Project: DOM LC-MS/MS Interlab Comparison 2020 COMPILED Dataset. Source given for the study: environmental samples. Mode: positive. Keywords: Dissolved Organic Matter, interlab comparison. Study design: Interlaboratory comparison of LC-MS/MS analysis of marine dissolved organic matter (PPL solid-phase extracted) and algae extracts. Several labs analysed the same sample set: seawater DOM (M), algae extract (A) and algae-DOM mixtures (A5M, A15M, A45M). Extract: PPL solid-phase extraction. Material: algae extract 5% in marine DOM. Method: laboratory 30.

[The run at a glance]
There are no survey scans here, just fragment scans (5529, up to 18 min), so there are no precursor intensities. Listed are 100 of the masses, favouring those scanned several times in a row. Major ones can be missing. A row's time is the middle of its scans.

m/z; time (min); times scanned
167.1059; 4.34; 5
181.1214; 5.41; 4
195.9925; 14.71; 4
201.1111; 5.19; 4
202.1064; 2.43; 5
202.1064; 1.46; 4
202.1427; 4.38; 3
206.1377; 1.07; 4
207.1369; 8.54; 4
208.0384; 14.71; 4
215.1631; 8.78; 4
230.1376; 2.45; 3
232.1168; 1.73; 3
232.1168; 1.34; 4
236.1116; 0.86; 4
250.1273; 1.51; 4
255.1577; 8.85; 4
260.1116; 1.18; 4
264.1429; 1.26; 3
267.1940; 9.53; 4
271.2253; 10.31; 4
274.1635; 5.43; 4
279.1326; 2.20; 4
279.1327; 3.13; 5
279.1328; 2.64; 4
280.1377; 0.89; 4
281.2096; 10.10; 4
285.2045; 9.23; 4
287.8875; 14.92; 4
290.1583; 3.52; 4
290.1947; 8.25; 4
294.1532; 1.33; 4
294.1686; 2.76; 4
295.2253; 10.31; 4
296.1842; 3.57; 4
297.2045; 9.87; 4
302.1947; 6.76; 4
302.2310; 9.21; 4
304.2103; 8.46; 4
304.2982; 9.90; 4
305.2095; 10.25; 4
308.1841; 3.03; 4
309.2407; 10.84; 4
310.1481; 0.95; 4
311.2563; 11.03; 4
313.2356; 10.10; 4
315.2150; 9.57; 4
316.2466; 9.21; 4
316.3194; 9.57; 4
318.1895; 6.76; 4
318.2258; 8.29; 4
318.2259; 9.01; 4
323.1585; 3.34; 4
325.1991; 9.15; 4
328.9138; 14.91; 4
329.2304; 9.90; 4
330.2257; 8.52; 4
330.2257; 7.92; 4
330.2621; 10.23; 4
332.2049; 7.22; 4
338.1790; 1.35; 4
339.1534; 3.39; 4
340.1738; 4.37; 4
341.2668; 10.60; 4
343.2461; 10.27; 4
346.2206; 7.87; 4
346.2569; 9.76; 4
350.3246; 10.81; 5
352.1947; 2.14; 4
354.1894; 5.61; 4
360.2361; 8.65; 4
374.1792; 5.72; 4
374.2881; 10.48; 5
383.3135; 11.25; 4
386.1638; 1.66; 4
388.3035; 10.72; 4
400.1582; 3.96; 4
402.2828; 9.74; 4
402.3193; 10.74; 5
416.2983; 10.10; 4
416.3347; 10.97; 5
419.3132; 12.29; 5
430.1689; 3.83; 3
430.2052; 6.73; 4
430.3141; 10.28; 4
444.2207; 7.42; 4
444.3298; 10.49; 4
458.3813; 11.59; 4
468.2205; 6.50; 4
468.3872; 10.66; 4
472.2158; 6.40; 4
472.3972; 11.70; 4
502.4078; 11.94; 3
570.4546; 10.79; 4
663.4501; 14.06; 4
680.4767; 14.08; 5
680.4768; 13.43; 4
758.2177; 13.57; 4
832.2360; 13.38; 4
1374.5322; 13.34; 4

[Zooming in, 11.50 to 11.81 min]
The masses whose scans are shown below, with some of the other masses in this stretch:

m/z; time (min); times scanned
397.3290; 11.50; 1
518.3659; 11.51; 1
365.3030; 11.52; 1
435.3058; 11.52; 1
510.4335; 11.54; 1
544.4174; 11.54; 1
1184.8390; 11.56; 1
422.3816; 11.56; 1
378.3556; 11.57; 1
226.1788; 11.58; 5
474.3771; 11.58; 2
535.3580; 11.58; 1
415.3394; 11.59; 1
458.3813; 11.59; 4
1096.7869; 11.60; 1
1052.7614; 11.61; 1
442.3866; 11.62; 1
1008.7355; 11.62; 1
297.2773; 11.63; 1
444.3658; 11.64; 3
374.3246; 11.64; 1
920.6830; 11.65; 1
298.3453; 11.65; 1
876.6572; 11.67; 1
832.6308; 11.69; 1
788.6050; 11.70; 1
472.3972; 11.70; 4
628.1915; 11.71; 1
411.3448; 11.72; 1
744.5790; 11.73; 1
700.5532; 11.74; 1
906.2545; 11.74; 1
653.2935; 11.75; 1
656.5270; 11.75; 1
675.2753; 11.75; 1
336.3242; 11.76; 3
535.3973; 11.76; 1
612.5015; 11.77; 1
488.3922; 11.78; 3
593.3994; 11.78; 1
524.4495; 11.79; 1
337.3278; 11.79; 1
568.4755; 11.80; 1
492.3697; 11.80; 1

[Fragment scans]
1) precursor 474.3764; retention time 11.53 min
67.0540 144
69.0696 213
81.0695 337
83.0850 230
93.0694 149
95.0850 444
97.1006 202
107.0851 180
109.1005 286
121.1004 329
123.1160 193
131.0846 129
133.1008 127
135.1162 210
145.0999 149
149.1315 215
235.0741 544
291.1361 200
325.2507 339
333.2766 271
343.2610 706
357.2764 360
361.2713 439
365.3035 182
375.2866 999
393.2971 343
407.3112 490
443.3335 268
C26H52NO6+; most likely C26H48O6 as [M+NH4]+. No structure assigned. This scan alone may not settle the call.
Fragment ions:
67.0540 C5H7+
69.0696 C5H9+
81.0695 C6H9+
83.0850 C6H11+
93.0694 C7H9+
95.0850 C7H11+
97.1006 C7H13+
107.0851 C8H11+
109.1005 C8H13+
121.1004 C9H13+
123.1160 C9H15+
131.0846 C10H11+
133.1008 C10H13+
135.1162 C10H15+
145.0999 C11H13+
149.1315 C11H17+
343.2610 C23H35O2+
357.2764 C24H37O2+
361.2713 C23H37O3+
365.3035 C23H41O3+
375.2866 C24H39O3+
393.2971 C24H41O4+
443.3335 C25H47O6+

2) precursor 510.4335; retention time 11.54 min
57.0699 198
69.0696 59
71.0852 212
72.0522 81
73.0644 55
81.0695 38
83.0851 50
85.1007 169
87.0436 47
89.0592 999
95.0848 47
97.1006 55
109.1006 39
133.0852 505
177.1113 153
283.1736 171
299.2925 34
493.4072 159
[M+NH4]+ of C27H56O7; a weak lead is CCCCCCCCCCCCCCCOCCOCCOCCOCCOCCOCCO or something close to it.
Fragment ions:
57.0699 C4H9+
69.0696 C5H9+
71.0852 C5H11+
73.0644 C4H9O+
83.0851 C6H11+
85.1007 C6H13+
87.0436 C4H7O2+
95.0848 C7H11+
97.1006 C7H13+
283.1736 C12H27O7+
493.4072 C27H57O7+

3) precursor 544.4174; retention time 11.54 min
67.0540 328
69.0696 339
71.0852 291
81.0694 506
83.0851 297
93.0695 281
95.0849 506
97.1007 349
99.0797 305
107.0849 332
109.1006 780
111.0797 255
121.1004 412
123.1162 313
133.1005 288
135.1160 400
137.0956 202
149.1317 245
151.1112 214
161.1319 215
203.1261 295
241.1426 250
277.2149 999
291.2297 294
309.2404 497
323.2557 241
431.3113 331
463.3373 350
Best ion formula, uncertain: C30H58NO7+.
Fragment ions:
67.0540 C5H7+
69.0696 C5H9+
71.0852 C5H11+
81.0694 C6H9+
83.0851 C6H11+
93.0695 C7H9+
95.0849 C7H11+
97.1007 C7H13+
99.0797 C6H11O+
107.0849 C8H11+
109.1006 C8H13+
111.0797 C7H11O+
121.1004 C9H13+
123.1162 C9H15+
133.1005 C10H13+
135.1160 C10H15+
137.0956 C9H13O+
149.1317 C11H17+
151.1112 C10H15O+
161.1319 C12H17+
203.1261 C10H19O4+
241.1426 C13H21O4+
277.2149 C18H29O2+
291.2297 C19H31O2+
309.2404 C19H33O3+
323.2557 C20H35O3+

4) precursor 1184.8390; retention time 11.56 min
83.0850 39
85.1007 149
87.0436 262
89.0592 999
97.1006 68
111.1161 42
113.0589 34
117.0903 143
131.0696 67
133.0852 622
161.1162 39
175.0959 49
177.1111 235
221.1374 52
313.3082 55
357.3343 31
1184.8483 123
C58H122NO22+; most likely C58H118O22 as [M+NH4]+. No structure assigned.
Fragment ions:
85.1007 C6H13+
87.0436 C4H7O2+
89.0592 C4H9O2+
97.1006 C7H13+
111.1161 C8H15+
117.0903 C6H13O2+
131.0696 C6H11O3+
133.0852 C6H13O3+
175.0959 C8H15O4+
177.1111 C8H17O4+
221.1374 C10H21O5+
313.3082 C20H41O2+
1184.8483 C58H122NO22+ precursor
Possible structures for C58H118O22 [M+NH4]+ (probability):
CCCCCCCCCCCCCCCCOCCOCCOCCOCCOCCOCCOCCOCCOCCOCCOCCOCCOCCOCCOCCOCCOCCOCCOCCOCCOCCO: 0.21
none of these: 0.79

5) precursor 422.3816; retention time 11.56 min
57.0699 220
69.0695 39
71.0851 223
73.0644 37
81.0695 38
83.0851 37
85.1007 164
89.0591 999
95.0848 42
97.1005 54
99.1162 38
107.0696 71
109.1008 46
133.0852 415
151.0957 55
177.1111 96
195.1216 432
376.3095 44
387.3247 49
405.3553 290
[M+NH4]+ of C23H48O5; a weak lead is 2-[2-[2-(2-pentadecoxyethoxy)ethoxy]ethoxy]ethanol, CCCCCCCCCCCCCCCOCCOCCOCCOCCO or something close to it.
Fragment ions:
57.0699 C4H9+
71.0851 C5H11+
85.1007 C6H13+
95.0848 C7H11+
97.1005 C7H13+
107.0696 C4H11O3+
109.1008 C8H13+
151.0957 C6H15O4+
195.1216 C8H19O5+
405.3553 C23H49O5+

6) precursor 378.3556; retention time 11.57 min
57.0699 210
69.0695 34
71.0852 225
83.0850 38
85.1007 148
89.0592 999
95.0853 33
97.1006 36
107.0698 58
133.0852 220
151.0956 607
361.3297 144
[M+NH4]+ of C21H44O4; a weak lead is 2-[2-(2-pentadecoxyethoxy)ethoxy]ethanol, CCCCCCCCCCCCCCCOCCOCCOCCO or something close to it.
Fragment ions:
57.0699 C4H9+
71.0852 C5H11+
85.1007 C6H13+
107.0698 C4H11O3+
151.0956 C6H15O4+
361.3297 C21H45O4+

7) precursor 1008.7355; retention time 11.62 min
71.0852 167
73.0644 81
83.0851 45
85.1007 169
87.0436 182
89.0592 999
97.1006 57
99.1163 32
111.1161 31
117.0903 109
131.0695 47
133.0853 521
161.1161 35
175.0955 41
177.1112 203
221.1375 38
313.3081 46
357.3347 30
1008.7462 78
[M+NH4]+ of C50H102O18; a weak lead is CCCCCCCCCCCCCCCCOCCOCCOCCOCCOCCOCCOCCOCCOCCOCCOCCOCCOCCOCCOCCOCCOCCO or something close to it.
Fragment ions:
71.0852 C5H11+
73.0644 C4H9O+
83.0851 C6H11+
85.1007 C6H13+
87.0436 C4H7O2+
89.0592 C4H9O2+
97.1006 C7H13+
117.0903 C6H13O2+
131.0695 C6H11O3+
133.0853 C6H13O3+
175.0955 C8H15O4+
177.1112 C8H17O4+
313.3081 C20H41O2+
1008.7462 C50H106NO18+ precursor

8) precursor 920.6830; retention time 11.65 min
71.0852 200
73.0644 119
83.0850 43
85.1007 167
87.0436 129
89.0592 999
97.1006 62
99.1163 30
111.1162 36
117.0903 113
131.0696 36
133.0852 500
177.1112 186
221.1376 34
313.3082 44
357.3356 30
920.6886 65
[M+NH4]+ of C46H94O16; a weak lead is CCCCCCCCCCCCCCCCOCCOCCOCCOCCOCCOCCOCCOCCOCCOCCOCCOCCOCCOCCOCCO or something close to it. Likely class: Organooxygen compounds.
Fragment ions:
71.0852 C5H11+
73.0644 C4H9O+
83.0850 C6H11+
85.1007 C6H13+
87.0436 C4H7O2+
89.0592 C4H9O2+
97.1006 C7H13+
117.0903 C6H13O2+
133.0852 C6H13O3+
177.1112 C8H17O4+
313.3082 C20H41O2+
920.6886 C46H98NO16+ precursor
Possible structures for C46H94O16 [M+NH4]+ (probability):
CCCCCCCCCCCCCCCCOCCOCCOCCOCCOCCOCCOCCOCCOCCOCCOCCOCCOCCOCCOCCO: 0.37
none of these: 0.63

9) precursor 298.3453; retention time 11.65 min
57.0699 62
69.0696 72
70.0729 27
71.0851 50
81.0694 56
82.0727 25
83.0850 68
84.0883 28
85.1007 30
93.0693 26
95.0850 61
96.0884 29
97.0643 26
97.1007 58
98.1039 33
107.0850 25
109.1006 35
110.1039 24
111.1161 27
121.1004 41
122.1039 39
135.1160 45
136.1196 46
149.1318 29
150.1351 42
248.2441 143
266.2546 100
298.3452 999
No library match. Formula: undetermined. Small ions: 97.1007 C7H13+, 97.0643 C6H9O+, 95.0850 C7H11+, 93.0693 C7H9+, 85.1007 C6H13+, 83.0850 C6H11+, 81.0694 C6H9+, 71.0851 C5H11+, 69.0696 C5H9+, 57.0699 C4H9+.

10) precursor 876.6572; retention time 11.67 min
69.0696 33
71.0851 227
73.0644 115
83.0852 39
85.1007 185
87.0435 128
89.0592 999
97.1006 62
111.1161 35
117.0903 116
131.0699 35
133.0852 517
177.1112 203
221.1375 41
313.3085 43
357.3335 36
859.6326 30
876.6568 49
[M+NH4]+ of C44H90O15; a weak lead is CCCCCCCCCCCCCCCCOCCOCCOCCOCCOCCOCCOCCOCCOCCOCCOCCOCCOCCOCCO or something close to it. Likely class: Organooxygen compounds.
Fragment ions:
71.0851 C5H11+
73.0644 C4H9O+
85.1007 C6H13+
87.0435 C4H7O2+
89.0592 C4H9O2+
97.1006 C7H13+
117.0903 C6H13O2+
133.0852 C6H13O3+
177.1112 C8H17O4+
221.1375 C10H21O5+
313.3085 C20H41O2+
876.6568 C44H94NO15+ precursor
Possible structures for C44H90O15 [M+NH4]+ (probability):
CCCCCCCCCCCCCCCCOCCOCCOCCOCCOCCOCCOCCOCCOCCOCCOCCOCCOCCOCCO: 0.43
none of these: 0.57

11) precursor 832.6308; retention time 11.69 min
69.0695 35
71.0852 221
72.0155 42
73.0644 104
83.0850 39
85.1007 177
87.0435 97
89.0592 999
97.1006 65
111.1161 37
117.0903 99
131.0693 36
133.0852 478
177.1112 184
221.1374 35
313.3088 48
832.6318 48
[M+NH4]+ of C42H86O14; a weak lead is CCCCCCCCCCCCCCCCOCCOCCOCCOCCOCCOCCOCCOCCOCCOCCOCCOCCOCCO or something close to it.
Fragment ions:
71.0852 C5H11+
73.0644 C4H9O+
85.1007 C6H13+
87.0435 C4H7O2+
89.0592 C4H9O2+
97.1006 C7H13+
117.0903 C6H13O2+
133.0852 C6H13O3+
177.1112 C8H17O4+
313.3088 C20H41O2+
832.6318 C42H90NO14+ precursor

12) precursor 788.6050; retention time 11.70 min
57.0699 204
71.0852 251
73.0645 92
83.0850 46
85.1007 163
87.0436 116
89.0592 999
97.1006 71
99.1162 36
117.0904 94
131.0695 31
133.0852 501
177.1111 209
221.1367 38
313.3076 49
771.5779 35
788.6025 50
[M+NH4]+ of C40H82O13; a weak lead is CCCCCCCCCCCCCCCCOCCOCCOCCOCCOCCOCCOCCOCCOCCOCCOCCOCCO or something close to it.
Fragment ions:
57.0699 C4H9+
71.0852 C5H11+
73.0645 C4H9O+
83.0850 C6H11+
85.1007 C6H13+
87.0436 C4H7O2+
89.0592 C4H9O2+
97.1006 C7H13+
117.0904 C6H13O2+
133.0852 C6H13O3+
177.1111 C8H17O4+
313.3076 C20H41O2+
788.6025 C40H86NO13+ precursor
Possible structures for C40H82O13 [M+NH4]+ (probability):
CCCCCCCCCCCCCCCCOCCOCCOCCOCCOCCOCCOCCOCCOCCOCCOCCOCCO: 0.38
CCCCCCCCC(CCCCCC)COCCOCCOCCOCCOCCOCCOCCOCCOCCOCCOCCOCCO: 0.05
CCCCCCCCCCCCC(CC)COCCOCCOCCOCCOCCOCCOCCOCCOCCOCCOCCOCCO: 0.04
none of these: 0.53

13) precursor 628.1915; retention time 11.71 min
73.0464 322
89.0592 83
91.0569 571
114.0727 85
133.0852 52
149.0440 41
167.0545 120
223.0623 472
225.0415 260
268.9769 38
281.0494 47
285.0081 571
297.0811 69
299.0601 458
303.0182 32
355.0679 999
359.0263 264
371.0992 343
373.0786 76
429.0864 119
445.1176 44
Likely siloxane background ion.

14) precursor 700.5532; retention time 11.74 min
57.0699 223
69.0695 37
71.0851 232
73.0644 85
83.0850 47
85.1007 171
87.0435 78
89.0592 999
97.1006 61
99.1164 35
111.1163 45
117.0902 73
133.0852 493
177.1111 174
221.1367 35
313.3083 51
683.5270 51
[M+NH4]+ of C36H74O11; a weak lead is CCCCCCCCCCCCCCCCOCCOCCOCCOCCOCCOCCOCCOCCOCCOCCO or something close to it.
Fragment ions:
57.0699 C4H9+
71.0851 C5H11+
73.0644 C4H9O+
83.0850 C6H11+
85.1007 C6H13+
87.0435 C4H7O2+
89.0592 C4H9O2+
97.1006 C7H13+
111.1163 C8H15+
117.0902 C6H13O2+
133.0852 C6H13O3+
177.1111 C8H17O4+
313.3083 C20H41O2+
683.5270 C36H75O11+
Possible structures for C36H74O11 [M+NH4]+ (probability):
CCCCCCCCCCCCCCCCOCCOCCOCCOCCOCCOCCOCCOCCOCCOCCO: 0.40
none of these: 0.60

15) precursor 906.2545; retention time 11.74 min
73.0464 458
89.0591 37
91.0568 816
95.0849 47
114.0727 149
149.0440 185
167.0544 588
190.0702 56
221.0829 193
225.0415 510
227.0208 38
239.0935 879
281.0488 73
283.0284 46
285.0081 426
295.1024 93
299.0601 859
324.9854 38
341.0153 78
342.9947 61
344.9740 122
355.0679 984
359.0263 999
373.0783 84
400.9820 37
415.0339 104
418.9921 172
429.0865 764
Likely siloxane background ion.

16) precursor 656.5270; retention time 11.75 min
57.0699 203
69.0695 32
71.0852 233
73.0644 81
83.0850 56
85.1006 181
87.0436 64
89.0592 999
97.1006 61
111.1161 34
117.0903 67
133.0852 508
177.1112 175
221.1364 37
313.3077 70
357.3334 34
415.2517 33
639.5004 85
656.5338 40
[M+NH4]+ of C34H70O10; probably CCCCCCCCCCCCCCCCOCCOCCOCCOCCOCCOCCOCCOCCOCCO or a near isomer.
Fragment ions:
57.0699 C4H9+
71.0852 C5H11+
73.0644 C4H9O+
83.0850 C6H11+
85.1006 C6H13+
87.0436 C4H7O2+
97.1006 C7H13+
117.0903 C6H13O2+
313.3077 C20H41O2+
639.5004 C34H71O10+
656.5338 C34H74NO10+ precursor

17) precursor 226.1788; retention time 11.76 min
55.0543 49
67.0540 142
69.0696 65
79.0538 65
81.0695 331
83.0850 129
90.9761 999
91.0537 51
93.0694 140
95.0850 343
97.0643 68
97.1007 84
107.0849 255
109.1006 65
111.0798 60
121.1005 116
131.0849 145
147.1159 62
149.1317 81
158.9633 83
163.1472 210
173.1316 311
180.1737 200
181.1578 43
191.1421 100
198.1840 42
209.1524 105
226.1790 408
Composition C13H24NO2+; not identified further.
Fragment ions:
55.0543 C4H7+
67.0540 C5H7+
69.0696 C5H9+
79.0538 C6H7+
81.0695 C6H9+
83.0850 C6H11+
91.0537 C7H7+
93.0694 C7H9+
95.0850 C7H11+
97.0643 C6H9O+
97.1007 C7H13+
107.0849 C8H11+
109.1006 C8H13+
111.0798 C7H11O+
121.1005 C9H13+
131.0849 C10H11+
147.1159 C11H15+
149.1317 C11H17+
163.1472 C12H19+
173.1316 C13H17+
180.1737 C12H22N+
181.1578 C12H21O+
191.1421 C13H19O+
198.1840 C12H24NO+
209.1524 C13H21O2+
226.1790 C13H24NO2+ precursor

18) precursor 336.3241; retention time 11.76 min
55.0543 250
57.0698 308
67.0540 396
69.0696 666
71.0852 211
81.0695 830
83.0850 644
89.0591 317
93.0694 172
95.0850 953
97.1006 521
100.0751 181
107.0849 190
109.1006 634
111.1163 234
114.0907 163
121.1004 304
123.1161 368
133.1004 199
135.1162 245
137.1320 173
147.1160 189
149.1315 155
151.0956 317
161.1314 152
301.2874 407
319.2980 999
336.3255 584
A weak lead: FA 22:2 amide, C22H41NO, [M+H]+.
Fragment ions:
55.0543 C4H7+
57.0698 C4H9+
67.0540 C5H7+
69.0696 C5H9+
71.0852 C5H11+
81.0695 C6H9+
83.0850 C6H11+
93.0694 C7H9+
95.0850 C7H11+
97.1006 C7H13+
100.0751 C5H10NO+
107.0849 C8H11+
109.1006 C8H13+
111.1163 C8H15+
114.0907 C6H12NO+
121.1004 C9H13+
123.1161 C9H15+
133.1004 C10H13+
135.1162 C10H15+
137.1320 C10H17+
147.1160 C11H15+
149.1315 C11H17+
161.1314 C12H17+
301.2874 C22H37+
319.2980 C22H39O+
336.3255 C22H42NO+ precursor

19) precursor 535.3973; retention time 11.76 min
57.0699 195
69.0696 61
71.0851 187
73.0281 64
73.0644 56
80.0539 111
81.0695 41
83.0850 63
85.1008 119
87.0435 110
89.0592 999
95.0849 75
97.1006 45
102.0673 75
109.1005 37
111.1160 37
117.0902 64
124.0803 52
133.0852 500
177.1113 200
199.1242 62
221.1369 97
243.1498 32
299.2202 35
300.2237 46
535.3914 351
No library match. Formula: undetermined. Small ions: 133.0852 C6H13O3+, 117.0902 C6H13O2+, 95.0849 C7H11+, 89.0592 C4H9O2+, 87.0435 C4H7O2+, 85.1008 C6H13+, 83.0850 C6H11+, 73.0644 C4H9O+, 73.0281 C3H5O2+, 71.0851 C5H11+, 69.0696 C5H9+, 57.0699 C4H9+. Commonly read as 133.0852 (polyethylene glycol unit), 89.0592 (polyethylene glycol unit), though other structures fit.

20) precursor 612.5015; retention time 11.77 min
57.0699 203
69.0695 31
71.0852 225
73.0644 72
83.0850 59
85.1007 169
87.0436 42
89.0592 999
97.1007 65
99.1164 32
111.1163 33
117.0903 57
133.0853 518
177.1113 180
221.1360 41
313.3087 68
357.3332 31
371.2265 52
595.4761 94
[M+NH4]+ of C32H66O9; a weak lead is CCCCCCCCCCCCOCCOCCOCCOCCOCCOCCOCCOCCOCCCC or something close to it. Likely class: Organooxygen compounds.
Fragment ions:
57.0699 C4H9+
71.0852 C5H11+
73.0644 C4H9O+
83.0850 C6H11+
85.1007 C6H13+
87.0436 C4H7O2+
97.1007 C7H13+
117.0903 C6H13O2+
313.3087 C20H41O2+
371.2265 C16H35O9+
595.4761 C32H67O9+
Possible structures for C32H66O9 [M+NH4]+ (probability):
CCCCCCCCCCCCOCCOCCOCCOCCOCCOCCOCCOCCOCCCC: 0.37
CCCCCCCCCCCCCCCCOCCOCCOCCOCCOCCOCCOCCOCCO: 0.04
none of these: 0.59

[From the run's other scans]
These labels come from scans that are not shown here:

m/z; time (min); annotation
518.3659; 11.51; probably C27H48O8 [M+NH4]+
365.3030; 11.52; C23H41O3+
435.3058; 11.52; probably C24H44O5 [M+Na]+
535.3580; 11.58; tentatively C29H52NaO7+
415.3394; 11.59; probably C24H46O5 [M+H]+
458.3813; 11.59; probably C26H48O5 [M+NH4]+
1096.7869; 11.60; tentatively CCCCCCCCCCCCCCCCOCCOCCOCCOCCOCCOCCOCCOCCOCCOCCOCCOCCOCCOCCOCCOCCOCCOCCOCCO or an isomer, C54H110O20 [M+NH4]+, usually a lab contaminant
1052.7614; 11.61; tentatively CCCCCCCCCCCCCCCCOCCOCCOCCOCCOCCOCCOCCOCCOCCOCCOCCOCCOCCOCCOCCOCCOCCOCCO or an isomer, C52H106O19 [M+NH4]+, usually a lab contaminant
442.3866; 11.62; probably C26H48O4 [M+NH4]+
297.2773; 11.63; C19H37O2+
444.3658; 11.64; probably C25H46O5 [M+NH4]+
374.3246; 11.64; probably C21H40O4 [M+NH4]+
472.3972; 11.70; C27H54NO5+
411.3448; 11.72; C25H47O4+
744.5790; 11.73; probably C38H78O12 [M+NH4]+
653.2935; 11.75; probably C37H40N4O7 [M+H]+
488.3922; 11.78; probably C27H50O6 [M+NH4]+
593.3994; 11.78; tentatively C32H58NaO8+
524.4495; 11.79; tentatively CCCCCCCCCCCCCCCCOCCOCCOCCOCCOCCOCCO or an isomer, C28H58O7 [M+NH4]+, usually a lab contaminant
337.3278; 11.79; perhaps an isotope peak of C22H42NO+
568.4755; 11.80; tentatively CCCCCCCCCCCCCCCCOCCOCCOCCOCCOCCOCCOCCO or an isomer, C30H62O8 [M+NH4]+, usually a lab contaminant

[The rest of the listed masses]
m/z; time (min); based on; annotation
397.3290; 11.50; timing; probably [M+H-H2O]+ of the molecule that gives 415.3394 (C24H46O5)
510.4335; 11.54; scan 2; tentatively CCCCCCCCCCCCCCCOCCOCCOCCOCCOCCOCCO or an isomer, C27H56O7 [M+NH4]+, usually a lab contaminant
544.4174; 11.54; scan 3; tentatively C30H58NO7+
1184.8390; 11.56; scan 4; probably C58H118O22 [M+NH4]+
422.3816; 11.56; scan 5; tentatively 2-[2-[2-(2-pentadecoxyethoxy)ethoxy]ethoxy]ethanol or an isomer, C23H48O5 [M+NH4]+, usually a lab contaminant
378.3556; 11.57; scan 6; tentatively 2-[2-(2-pentadecoxyethoxy)ethoxy]ethanol or an isomer, C21H44O4 [M+NH4]+, usually a lab contaminant
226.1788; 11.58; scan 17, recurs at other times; C13H24NO2+ (perhaps background, or a peak's tail)
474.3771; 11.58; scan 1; probably C26H48O6 [M+NH4]+
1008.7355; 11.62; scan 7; tentatively CCCCCCCCCCCCCCCCOCCOCCOCCOCCOCCOCCOCCOCCOCCOCCOCCOCCOCCOCCOCCOCCOCCO or an isomer, C50H102O18 [M+NH4]+, usually a lab contaminant
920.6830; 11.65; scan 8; tentatively CCCCCCCCCCCCCCCCOCCOCCOCCOCCOCCOCCOCCOCCOCCOCCOCCOCCOCCOCCOCCO or an isomer, C46H94O16 [M+NH4]+, usually a lab contaminant
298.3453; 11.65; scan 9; unlabelled
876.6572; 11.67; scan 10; tentatively CCCCCCCCCCCCCCCCOCCOCCOCCOCCOCCOCCOCCOCCOCCOCCOCCOCCOCCOCCO or an isomer, C44H90O15 [M+NH4]+, usually a lab contaminant
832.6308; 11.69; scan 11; tentatively CCCCCCCCCCCCCCCCOCCOCCOCCOCCOCCOCCOCCOCCOCCOCCOCCOCCOCCO or an isomer, C42H86O14 [M+NH4]+, usually a lab contaminant
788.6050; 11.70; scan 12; tentatively CCCCCCCCCCCCCCCCOCCOCCOCCOCCOCCOCCOCCOCCOCCOCCOCCOCCO or an isomer, C40H82O13 [M+NH4]+, usually a lab contaminant
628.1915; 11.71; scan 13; probably a siloxane background ion
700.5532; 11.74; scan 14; tentatively CCCCCCCCCCCCCCCCOCCOCCOCCOCCOCCOCCOCCOCCOCCOCCO or an isomer, C36H74O11 [M+NH4]+, usually a lab contaminant
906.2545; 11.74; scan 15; probably a siloxane background ion
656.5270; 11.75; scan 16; likely CCCCCCCCCCCCCCCCOCCOCCOCCOCCOCCOCCOCCOCCOCCO or an isomer, C34H70O10 [M+NH4]+, usually a lab contaminant
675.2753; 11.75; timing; probably [M+Na]+ of the molecule that gives 653.2935 (C37H40N4O7)
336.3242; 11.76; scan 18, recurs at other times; tentatively FA 22:2 amide, C22H41NO [M+H]+, usually a lab contaminant (perhaps background, or a peak's tail)
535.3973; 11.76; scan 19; unlabelled
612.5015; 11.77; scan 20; tentatively CCCCCCCCCCCCOCCOCCOCCOCCOCCOCCOCCOCCOCCCC or an isomer, C32H66O9 [M+NH4]+, usually a lab contaminant
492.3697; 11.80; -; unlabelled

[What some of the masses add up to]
- At 11.59 min, 2 masses probably come from one molecule, C24H46O5: 415.3394 [M+H]+ and 397.3290 [M+H-H2O]+.
- At 11.75 min, 2 masses probably come from one molecule, C37H40N4O7: 653.2935 [M+H]+ and 675.2753 [M+Na]+.